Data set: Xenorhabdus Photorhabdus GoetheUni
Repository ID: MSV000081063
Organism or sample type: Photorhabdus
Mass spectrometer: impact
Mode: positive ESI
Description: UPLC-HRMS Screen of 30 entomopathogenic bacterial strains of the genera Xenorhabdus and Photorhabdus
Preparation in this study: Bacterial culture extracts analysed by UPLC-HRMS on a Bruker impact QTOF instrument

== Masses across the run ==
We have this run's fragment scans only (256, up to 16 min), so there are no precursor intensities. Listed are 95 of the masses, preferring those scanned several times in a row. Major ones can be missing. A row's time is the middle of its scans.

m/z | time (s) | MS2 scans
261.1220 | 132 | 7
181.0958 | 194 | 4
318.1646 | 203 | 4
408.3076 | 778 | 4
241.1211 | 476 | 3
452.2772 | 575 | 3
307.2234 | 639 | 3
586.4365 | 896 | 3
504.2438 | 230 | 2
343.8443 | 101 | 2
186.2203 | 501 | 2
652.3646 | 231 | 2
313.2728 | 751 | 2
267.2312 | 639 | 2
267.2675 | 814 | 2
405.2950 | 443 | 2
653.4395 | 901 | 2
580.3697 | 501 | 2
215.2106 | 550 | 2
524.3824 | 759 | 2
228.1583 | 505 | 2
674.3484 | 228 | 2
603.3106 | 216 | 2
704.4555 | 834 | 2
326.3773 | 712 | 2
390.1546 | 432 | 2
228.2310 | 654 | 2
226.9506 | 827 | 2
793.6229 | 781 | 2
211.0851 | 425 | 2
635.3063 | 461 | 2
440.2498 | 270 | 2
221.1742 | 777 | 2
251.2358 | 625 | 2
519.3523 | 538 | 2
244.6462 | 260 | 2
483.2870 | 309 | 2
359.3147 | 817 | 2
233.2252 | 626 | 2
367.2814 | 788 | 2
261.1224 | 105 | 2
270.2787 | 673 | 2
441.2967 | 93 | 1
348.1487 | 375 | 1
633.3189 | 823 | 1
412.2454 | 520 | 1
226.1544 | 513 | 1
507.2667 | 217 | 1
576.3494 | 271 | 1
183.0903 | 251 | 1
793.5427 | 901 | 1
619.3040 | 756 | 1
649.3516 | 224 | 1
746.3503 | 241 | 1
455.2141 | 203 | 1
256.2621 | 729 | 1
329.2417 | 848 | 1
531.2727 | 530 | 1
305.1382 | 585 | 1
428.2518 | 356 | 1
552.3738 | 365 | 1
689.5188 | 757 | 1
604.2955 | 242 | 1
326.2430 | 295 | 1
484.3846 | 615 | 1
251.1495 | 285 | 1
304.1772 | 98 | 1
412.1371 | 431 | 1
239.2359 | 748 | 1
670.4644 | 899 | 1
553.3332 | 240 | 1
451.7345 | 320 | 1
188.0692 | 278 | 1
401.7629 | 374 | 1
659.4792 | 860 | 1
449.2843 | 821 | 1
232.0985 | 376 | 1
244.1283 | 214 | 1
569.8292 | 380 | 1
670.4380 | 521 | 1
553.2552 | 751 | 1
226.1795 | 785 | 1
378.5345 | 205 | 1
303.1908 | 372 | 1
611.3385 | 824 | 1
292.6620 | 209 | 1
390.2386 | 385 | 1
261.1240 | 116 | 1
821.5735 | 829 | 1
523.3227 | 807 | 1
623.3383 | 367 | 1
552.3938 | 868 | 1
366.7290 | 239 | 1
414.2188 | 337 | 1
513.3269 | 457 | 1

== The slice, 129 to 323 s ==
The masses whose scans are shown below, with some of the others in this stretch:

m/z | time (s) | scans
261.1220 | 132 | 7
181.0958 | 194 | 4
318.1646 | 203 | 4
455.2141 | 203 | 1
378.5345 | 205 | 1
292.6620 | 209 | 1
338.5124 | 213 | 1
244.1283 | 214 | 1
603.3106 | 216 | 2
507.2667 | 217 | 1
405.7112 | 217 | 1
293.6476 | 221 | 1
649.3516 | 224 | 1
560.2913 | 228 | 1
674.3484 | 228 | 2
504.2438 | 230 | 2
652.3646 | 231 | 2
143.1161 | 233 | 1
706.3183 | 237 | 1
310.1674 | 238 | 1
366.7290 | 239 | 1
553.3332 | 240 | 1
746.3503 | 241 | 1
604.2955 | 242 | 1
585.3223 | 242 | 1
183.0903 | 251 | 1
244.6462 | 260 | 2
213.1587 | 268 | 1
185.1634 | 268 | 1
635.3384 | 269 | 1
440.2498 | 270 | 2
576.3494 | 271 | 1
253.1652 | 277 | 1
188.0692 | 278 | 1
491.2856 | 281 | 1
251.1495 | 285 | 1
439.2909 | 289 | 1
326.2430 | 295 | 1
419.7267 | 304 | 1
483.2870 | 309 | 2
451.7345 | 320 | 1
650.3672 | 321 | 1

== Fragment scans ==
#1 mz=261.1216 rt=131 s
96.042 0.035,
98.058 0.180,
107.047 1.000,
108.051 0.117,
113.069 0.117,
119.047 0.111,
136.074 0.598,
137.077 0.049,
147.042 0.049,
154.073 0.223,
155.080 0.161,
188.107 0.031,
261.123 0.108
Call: Putatively cyclo(tyrosyl-prolyl) (C14H16N2O3, [M+H]+): O=C1C(Cc2ccc(O)cc2)N=C(O)C2CCCN12. Class: Organic acids and derivatives / Carboxylic acids and derivatives.

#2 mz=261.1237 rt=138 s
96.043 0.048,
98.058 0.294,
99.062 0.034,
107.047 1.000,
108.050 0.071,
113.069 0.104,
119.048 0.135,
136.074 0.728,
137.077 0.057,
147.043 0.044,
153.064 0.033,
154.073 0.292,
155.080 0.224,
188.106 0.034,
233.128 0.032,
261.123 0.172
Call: Putatively cyclo(tyrosyl-prolyl) (C14H16N2O3, [M+H]+): Oc1ccc(CC2N=C(O)C3CCCN3C2=O)cc1. (Organic acids and derivatives > Carboxylic acids and derivatives)

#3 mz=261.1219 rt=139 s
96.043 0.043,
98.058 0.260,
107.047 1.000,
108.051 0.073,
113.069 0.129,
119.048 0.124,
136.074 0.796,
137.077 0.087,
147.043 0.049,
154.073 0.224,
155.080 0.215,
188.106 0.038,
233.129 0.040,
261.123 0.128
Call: Diagnostic: 136.074 tyrosine immonium, 107.047 hydroxybenzyl. Neutral formula C14H16N2O3 ([M+H]+); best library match cyclo(tyrosyl-prolyl), SMILES O=C1C(Cc2ccc(O)cc2)N=C(O)C2CCCN12. Regioisomers cannot be ruled out by MS2. (Organic acids and derivatives / Carboxylic acids and derivatives)

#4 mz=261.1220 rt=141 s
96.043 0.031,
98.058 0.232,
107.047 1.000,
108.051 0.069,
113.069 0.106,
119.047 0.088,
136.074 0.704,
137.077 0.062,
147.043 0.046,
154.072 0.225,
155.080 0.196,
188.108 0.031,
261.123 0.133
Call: Assigned ions: 136.074 C8H10NO+, 107.047 C7H7O+, 98.058 C5H8NO+. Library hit: cyclo(tyrosyl-prolyl); C14H16N2O3; [M+H]+; O=C1C(Cc2ccc(O)cc2)N=C(O)C2CCCN12. Regioisomers cannot be ruled out by MS2.

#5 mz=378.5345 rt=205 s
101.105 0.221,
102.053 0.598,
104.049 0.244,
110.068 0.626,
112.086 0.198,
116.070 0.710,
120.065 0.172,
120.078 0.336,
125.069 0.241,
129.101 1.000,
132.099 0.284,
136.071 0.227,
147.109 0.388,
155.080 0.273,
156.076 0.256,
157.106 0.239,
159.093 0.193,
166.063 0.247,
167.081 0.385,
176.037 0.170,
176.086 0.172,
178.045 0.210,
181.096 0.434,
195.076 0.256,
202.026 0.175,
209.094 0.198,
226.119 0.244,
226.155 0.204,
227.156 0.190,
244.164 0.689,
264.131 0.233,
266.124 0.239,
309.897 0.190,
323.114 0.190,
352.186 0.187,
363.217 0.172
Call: By mass alone: 116.070 C5H10NO2+, 104.049 C7H6N+, 102.053 C4H8NO2+, 101.105 C5H13N2+.

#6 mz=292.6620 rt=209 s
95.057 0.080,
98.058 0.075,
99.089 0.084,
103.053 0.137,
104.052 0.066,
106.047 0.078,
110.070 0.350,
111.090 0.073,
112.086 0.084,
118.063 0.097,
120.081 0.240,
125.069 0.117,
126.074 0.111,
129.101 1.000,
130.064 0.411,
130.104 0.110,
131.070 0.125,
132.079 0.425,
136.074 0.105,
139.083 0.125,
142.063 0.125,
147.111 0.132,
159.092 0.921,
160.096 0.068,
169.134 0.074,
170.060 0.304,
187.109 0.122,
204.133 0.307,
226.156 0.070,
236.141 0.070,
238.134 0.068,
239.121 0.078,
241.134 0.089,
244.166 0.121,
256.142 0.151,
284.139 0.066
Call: No annotation.

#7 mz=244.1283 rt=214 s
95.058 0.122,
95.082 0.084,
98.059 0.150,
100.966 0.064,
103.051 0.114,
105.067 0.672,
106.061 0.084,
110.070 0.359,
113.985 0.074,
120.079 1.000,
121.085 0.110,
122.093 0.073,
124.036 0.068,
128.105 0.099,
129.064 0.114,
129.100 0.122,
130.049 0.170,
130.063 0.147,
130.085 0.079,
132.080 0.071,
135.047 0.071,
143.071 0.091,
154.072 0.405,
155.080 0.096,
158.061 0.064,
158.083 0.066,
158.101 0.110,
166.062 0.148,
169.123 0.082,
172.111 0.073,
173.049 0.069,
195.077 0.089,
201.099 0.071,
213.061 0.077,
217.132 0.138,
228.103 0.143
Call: Ion formula C10H18N3O4+; adduct and structure open. May be an in-source fragment.

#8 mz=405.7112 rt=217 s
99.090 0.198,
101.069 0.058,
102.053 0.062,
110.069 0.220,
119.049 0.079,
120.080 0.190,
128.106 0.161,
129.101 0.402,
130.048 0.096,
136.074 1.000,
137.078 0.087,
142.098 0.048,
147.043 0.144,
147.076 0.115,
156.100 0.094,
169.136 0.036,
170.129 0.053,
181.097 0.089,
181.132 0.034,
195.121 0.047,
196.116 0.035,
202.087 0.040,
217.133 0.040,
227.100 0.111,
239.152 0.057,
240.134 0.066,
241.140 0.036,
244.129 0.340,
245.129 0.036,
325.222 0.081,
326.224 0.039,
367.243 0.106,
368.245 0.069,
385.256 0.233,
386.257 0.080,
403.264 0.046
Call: By mass alone: 102.053 C4H8NO2+, 101.069 C4H9N2O+, 99.090 C5H11N2+.

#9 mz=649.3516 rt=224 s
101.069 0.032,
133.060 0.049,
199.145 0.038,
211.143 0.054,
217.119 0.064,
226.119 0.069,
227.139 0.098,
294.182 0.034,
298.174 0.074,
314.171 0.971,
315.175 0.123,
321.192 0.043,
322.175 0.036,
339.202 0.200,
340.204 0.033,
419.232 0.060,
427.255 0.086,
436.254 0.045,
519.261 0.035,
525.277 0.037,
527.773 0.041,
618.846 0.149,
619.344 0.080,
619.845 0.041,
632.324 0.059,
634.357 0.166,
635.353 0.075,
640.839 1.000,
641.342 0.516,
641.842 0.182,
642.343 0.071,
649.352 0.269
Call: Ion formula C29H50N6NaO9+; adduct and structure open. This ion alone may not settle the call. Some main peaks are unassigned, so the spectrum may be mixed.

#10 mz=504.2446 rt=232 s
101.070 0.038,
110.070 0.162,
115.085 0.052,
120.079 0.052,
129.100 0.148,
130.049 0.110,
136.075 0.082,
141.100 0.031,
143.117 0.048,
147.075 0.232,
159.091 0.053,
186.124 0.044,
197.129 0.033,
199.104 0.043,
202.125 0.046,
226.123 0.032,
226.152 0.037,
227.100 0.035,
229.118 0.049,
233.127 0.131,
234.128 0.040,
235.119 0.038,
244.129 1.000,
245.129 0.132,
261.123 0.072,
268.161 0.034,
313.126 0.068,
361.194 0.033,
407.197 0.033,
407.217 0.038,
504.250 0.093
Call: Assigned product ions: 147.075 C5H11N2O3+, 110.070 C5H8N3+. C24H34N5O7+; most likely C24H33N5O7 as [M+H]+. No structure assigned. Likely class: Polypeptides.
Ranked candidates for C24H33N5O7 [M+H]+: NC(=O)CCC(NC(=O)C1CCCN1C(=O)C(Cc1ccc(O)cc1)NC(=O)C1CCCN1)C(=O)O (in silico), p=21%; none of these, p=79%

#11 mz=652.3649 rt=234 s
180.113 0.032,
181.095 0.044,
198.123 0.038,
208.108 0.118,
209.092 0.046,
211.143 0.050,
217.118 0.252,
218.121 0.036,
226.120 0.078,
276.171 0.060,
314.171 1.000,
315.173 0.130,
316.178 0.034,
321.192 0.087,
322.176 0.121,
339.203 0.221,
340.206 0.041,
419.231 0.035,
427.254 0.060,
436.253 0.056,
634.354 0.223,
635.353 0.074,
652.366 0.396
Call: C30H50N7O9+; most likely C30H49N7O9 as [M+H]+. No structure assigned. Likely class: Polypeptides.
Ranked candidates for C30H49N7O9 [M+H]+: CC(C)CC(NC(=O)C1CCCN1C(=O)C(N)CCC(N)=O)C(=O)N1CCCC1C(=O)N1CCCC1C(=O)NC(C(=O)O)C(C)O (in silico), p=16%; none of these, p=84%

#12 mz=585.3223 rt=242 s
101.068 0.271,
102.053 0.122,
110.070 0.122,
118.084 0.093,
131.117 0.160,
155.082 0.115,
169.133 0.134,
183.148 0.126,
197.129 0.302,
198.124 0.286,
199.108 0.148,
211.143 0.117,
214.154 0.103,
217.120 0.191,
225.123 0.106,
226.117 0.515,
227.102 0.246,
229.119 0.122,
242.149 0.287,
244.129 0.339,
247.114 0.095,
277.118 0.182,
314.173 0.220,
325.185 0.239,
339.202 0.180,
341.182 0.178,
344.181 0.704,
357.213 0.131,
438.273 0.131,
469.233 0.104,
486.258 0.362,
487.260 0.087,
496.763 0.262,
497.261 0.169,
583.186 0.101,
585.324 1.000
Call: C26H45N6O9+; most likely C26H44N6O9 as [M+H]+. No structure assigned. A better scan would help confirm this.
Ranked candidates for C26H44N6O9 [M+H]+: CC(C)CC(NC(=O)C(CCC(N)=O)NC(=O)C1CCCN1C(=O)C(N)C(C)C)C(=O)NC(CCC(=O)O)C(=O)O, p=16%; CCC(C)C(NC(=O)C(CCC(N)=O)NC(=O)C1CCCN1C(=O)C(N)C(C)C)C(=O)NC(CCC(=O)O)C(=O)O (in silico), p=3%; none of these, p=81%

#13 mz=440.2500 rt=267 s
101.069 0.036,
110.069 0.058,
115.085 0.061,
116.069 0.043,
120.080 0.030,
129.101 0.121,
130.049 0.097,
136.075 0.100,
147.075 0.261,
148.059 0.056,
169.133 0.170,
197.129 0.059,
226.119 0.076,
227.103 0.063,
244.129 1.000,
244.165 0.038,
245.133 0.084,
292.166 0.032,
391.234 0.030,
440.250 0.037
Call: C20H34N5O6+; most likely C20H33N5O6 as [M+H]+. No structure assigned. Likely class: Polypeptides.
Ranked candidates for C20H33N5O6 [M+H]+: CC(C)C(NC(=O)C1CCCN1)C(=O)N1CCCC1C(=O)NC(CCC(N)=O)C(=O)O (in silico), p=21%; none of these, p=79%

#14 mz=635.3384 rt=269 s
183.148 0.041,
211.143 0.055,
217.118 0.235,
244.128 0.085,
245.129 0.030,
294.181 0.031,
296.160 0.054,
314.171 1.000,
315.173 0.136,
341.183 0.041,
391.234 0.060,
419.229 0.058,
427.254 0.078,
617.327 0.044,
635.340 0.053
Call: C30H47N6O9+; most likely C30H46N6O9 as [M+H]+. No structure assigned.
Ranked candidates for C30H46N6O9 [M+H]+: CC(C)CC(NC(=O)C1CCCN1C(=O)C1CCC(=O)N1)C(=O)N1CCCC1C(=O)N1CCCC1C(=O)NC(C(=O)O)C(C)O (in silico), p=13%; CCC(C)C(NC(=O)C1CCCN1C(=O)C1CCC(=O)N1)C(=O)N1CCCC1C(=O)N1CCCC1C(=O)NC(C(=O)O)C(C)O (in silico), p=3%; none of these, p=84%

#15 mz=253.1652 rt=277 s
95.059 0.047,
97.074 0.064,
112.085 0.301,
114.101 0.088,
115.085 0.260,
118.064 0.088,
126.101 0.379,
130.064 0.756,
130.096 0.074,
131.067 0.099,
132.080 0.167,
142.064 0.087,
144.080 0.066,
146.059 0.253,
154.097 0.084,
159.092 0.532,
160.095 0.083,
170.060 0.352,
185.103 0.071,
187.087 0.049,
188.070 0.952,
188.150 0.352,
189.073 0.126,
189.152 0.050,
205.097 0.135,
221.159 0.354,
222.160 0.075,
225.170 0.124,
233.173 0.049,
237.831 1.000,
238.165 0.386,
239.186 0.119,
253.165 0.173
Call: Losses from the precursor: CO to 225.170. By mass alone: 144.080 C10H10N+, 115.085 C5H11N2O+.

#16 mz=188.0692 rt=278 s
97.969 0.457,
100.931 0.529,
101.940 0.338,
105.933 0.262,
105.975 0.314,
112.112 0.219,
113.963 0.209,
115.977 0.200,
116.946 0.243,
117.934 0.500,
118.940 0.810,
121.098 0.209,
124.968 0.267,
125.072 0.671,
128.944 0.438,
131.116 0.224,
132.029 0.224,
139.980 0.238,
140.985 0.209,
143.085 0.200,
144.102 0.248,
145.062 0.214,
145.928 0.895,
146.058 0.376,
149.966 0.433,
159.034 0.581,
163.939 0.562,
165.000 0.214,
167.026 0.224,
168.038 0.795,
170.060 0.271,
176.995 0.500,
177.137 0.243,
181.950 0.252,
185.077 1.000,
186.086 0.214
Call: Ion formula C11H10NO2+; adduct and structure open. A better scan would help confirm this. Some main peaks are unassigned, so the spectrum may be mixed.

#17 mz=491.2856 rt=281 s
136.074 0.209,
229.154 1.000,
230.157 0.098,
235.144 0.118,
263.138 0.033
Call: Ion formula C25H39N4O6+; adduct and structure open. Likely class: Carboxylic acids and derivatives.

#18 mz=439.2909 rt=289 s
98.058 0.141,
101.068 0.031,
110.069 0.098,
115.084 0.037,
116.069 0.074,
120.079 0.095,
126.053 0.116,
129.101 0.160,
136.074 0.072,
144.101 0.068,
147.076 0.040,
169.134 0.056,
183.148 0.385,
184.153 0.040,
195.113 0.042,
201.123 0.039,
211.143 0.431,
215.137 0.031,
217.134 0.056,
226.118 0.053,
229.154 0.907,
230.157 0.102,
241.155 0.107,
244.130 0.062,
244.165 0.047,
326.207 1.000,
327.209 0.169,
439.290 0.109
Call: C22H39N4O5+; most likely C22H38N4O5 as [M+H]+. No structure assigned. Likely class: Polypeptides.
Ranked candidates for C22H38N4O5 [M+H]+: CC(C)CC(N)C(=O)N1CCCC1C(=O)N1CCCC1C(=O)NC(CC(C)C)C(=O)O, p=9%; CCC(C)C(N)C(=O)N1CCCC1C(=O)N1CCCC1C(=O)NC(CC(C)C)C(=O)O (in silico), p=7%; CCC(C)C(NC(=O)C1CCCN1C(=O)C1CCCN1C(=O)C(N)CC(C)C)C(=O)O (in silico), p=4%; CCC(C)C(N)C(=O)N1CCCC1C(=O)N1CCCC1C(=O)NC(C(=O)O)C(C)CC (in silico), p=4%; none of these, p=76%

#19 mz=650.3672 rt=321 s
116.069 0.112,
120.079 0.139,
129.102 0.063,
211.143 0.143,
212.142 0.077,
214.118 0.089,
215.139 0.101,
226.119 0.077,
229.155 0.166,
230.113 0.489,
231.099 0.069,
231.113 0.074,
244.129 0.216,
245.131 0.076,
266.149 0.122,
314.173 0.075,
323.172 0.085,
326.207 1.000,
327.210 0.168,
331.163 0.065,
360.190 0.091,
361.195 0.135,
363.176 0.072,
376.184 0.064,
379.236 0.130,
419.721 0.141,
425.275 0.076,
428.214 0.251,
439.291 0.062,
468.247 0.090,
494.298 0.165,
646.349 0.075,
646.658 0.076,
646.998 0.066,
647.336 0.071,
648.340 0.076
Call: Tentative formulas, best first: C38H52NO8+, score 0.13. By mass alone: 116.069 C5H10NO2+.

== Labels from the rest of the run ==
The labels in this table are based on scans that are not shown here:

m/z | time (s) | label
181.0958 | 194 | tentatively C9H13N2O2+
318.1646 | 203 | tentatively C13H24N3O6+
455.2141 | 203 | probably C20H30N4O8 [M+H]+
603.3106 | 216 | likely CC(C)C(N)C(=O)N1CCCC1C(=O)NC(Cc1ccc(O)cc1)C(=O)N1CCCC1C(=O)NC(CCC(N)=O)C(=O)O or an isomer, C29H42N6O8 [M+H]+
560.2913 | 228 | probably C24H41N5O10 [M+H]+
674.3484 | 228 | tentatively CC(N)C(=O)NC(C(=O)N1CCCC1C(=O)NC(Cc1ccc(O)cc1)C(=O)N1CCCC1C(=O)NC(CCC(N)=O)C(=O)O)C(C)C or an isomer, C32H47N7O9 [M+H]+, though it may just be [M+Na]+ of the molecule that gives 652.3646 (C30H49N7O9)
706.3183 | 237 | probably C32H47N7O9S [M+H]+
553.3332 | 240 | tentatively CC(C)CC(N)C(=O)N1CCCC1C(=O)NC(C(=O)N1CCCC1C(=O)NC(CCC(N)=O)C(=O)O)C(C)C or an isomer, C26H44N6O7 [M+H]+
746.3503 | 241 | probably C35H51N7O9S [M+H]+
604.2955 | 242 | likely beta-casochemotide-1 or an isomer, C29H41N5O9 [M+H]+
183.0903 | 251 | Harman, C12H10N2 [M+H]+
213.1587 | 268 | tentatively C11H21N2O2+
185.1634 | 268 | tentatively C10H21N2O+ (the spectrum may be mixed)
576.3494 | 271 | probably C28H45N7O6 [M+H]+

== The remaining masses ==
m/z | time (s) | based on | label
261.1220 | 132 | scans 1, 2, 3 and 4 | putatively cyclo(tyrosyl-prolyl), C14H16N2O3 [M+H]+
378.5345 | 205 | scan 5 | unlabelled
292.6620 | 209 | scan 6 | unlabelled
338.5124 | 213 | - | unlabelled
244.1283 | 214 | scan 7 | probably C10H18N3O4+
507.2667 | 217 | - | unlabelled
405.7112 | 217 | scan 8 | unlabelled
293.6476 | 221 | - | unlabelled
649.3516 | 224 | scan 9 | probably C29H50N6NaO9+ (the spectrum may be mixed)
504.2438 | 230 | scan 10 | probably C24H33N5O7 [M+H]+
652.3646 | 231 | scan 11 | probably C30H49N7O9 [M+H]+
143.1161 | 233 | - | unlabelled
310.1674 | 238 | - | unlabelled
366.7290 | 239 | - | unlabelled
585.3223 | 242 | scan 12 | probably C26H44N6O9 [M+H]+
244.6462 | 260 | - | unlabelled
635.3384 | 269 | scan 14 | probably C30H46N6O9 [M+H]+
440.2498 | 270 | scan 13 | probably C20H33N5O6 [M+H]+
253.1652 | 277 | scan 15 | unlabelled
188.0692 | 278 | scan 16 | probably C11H10NO2+ (the spectrum may be mixed)
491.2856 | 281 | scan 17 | C25H39N4O6+
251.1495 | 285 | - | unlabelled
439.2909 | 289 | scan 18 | probably C22H38N4O5 [M+H]+
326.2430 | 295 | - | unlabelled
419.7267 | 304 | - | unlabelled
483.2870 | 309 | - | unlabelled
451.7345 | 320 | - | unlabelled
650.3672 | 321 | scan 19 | unlabelled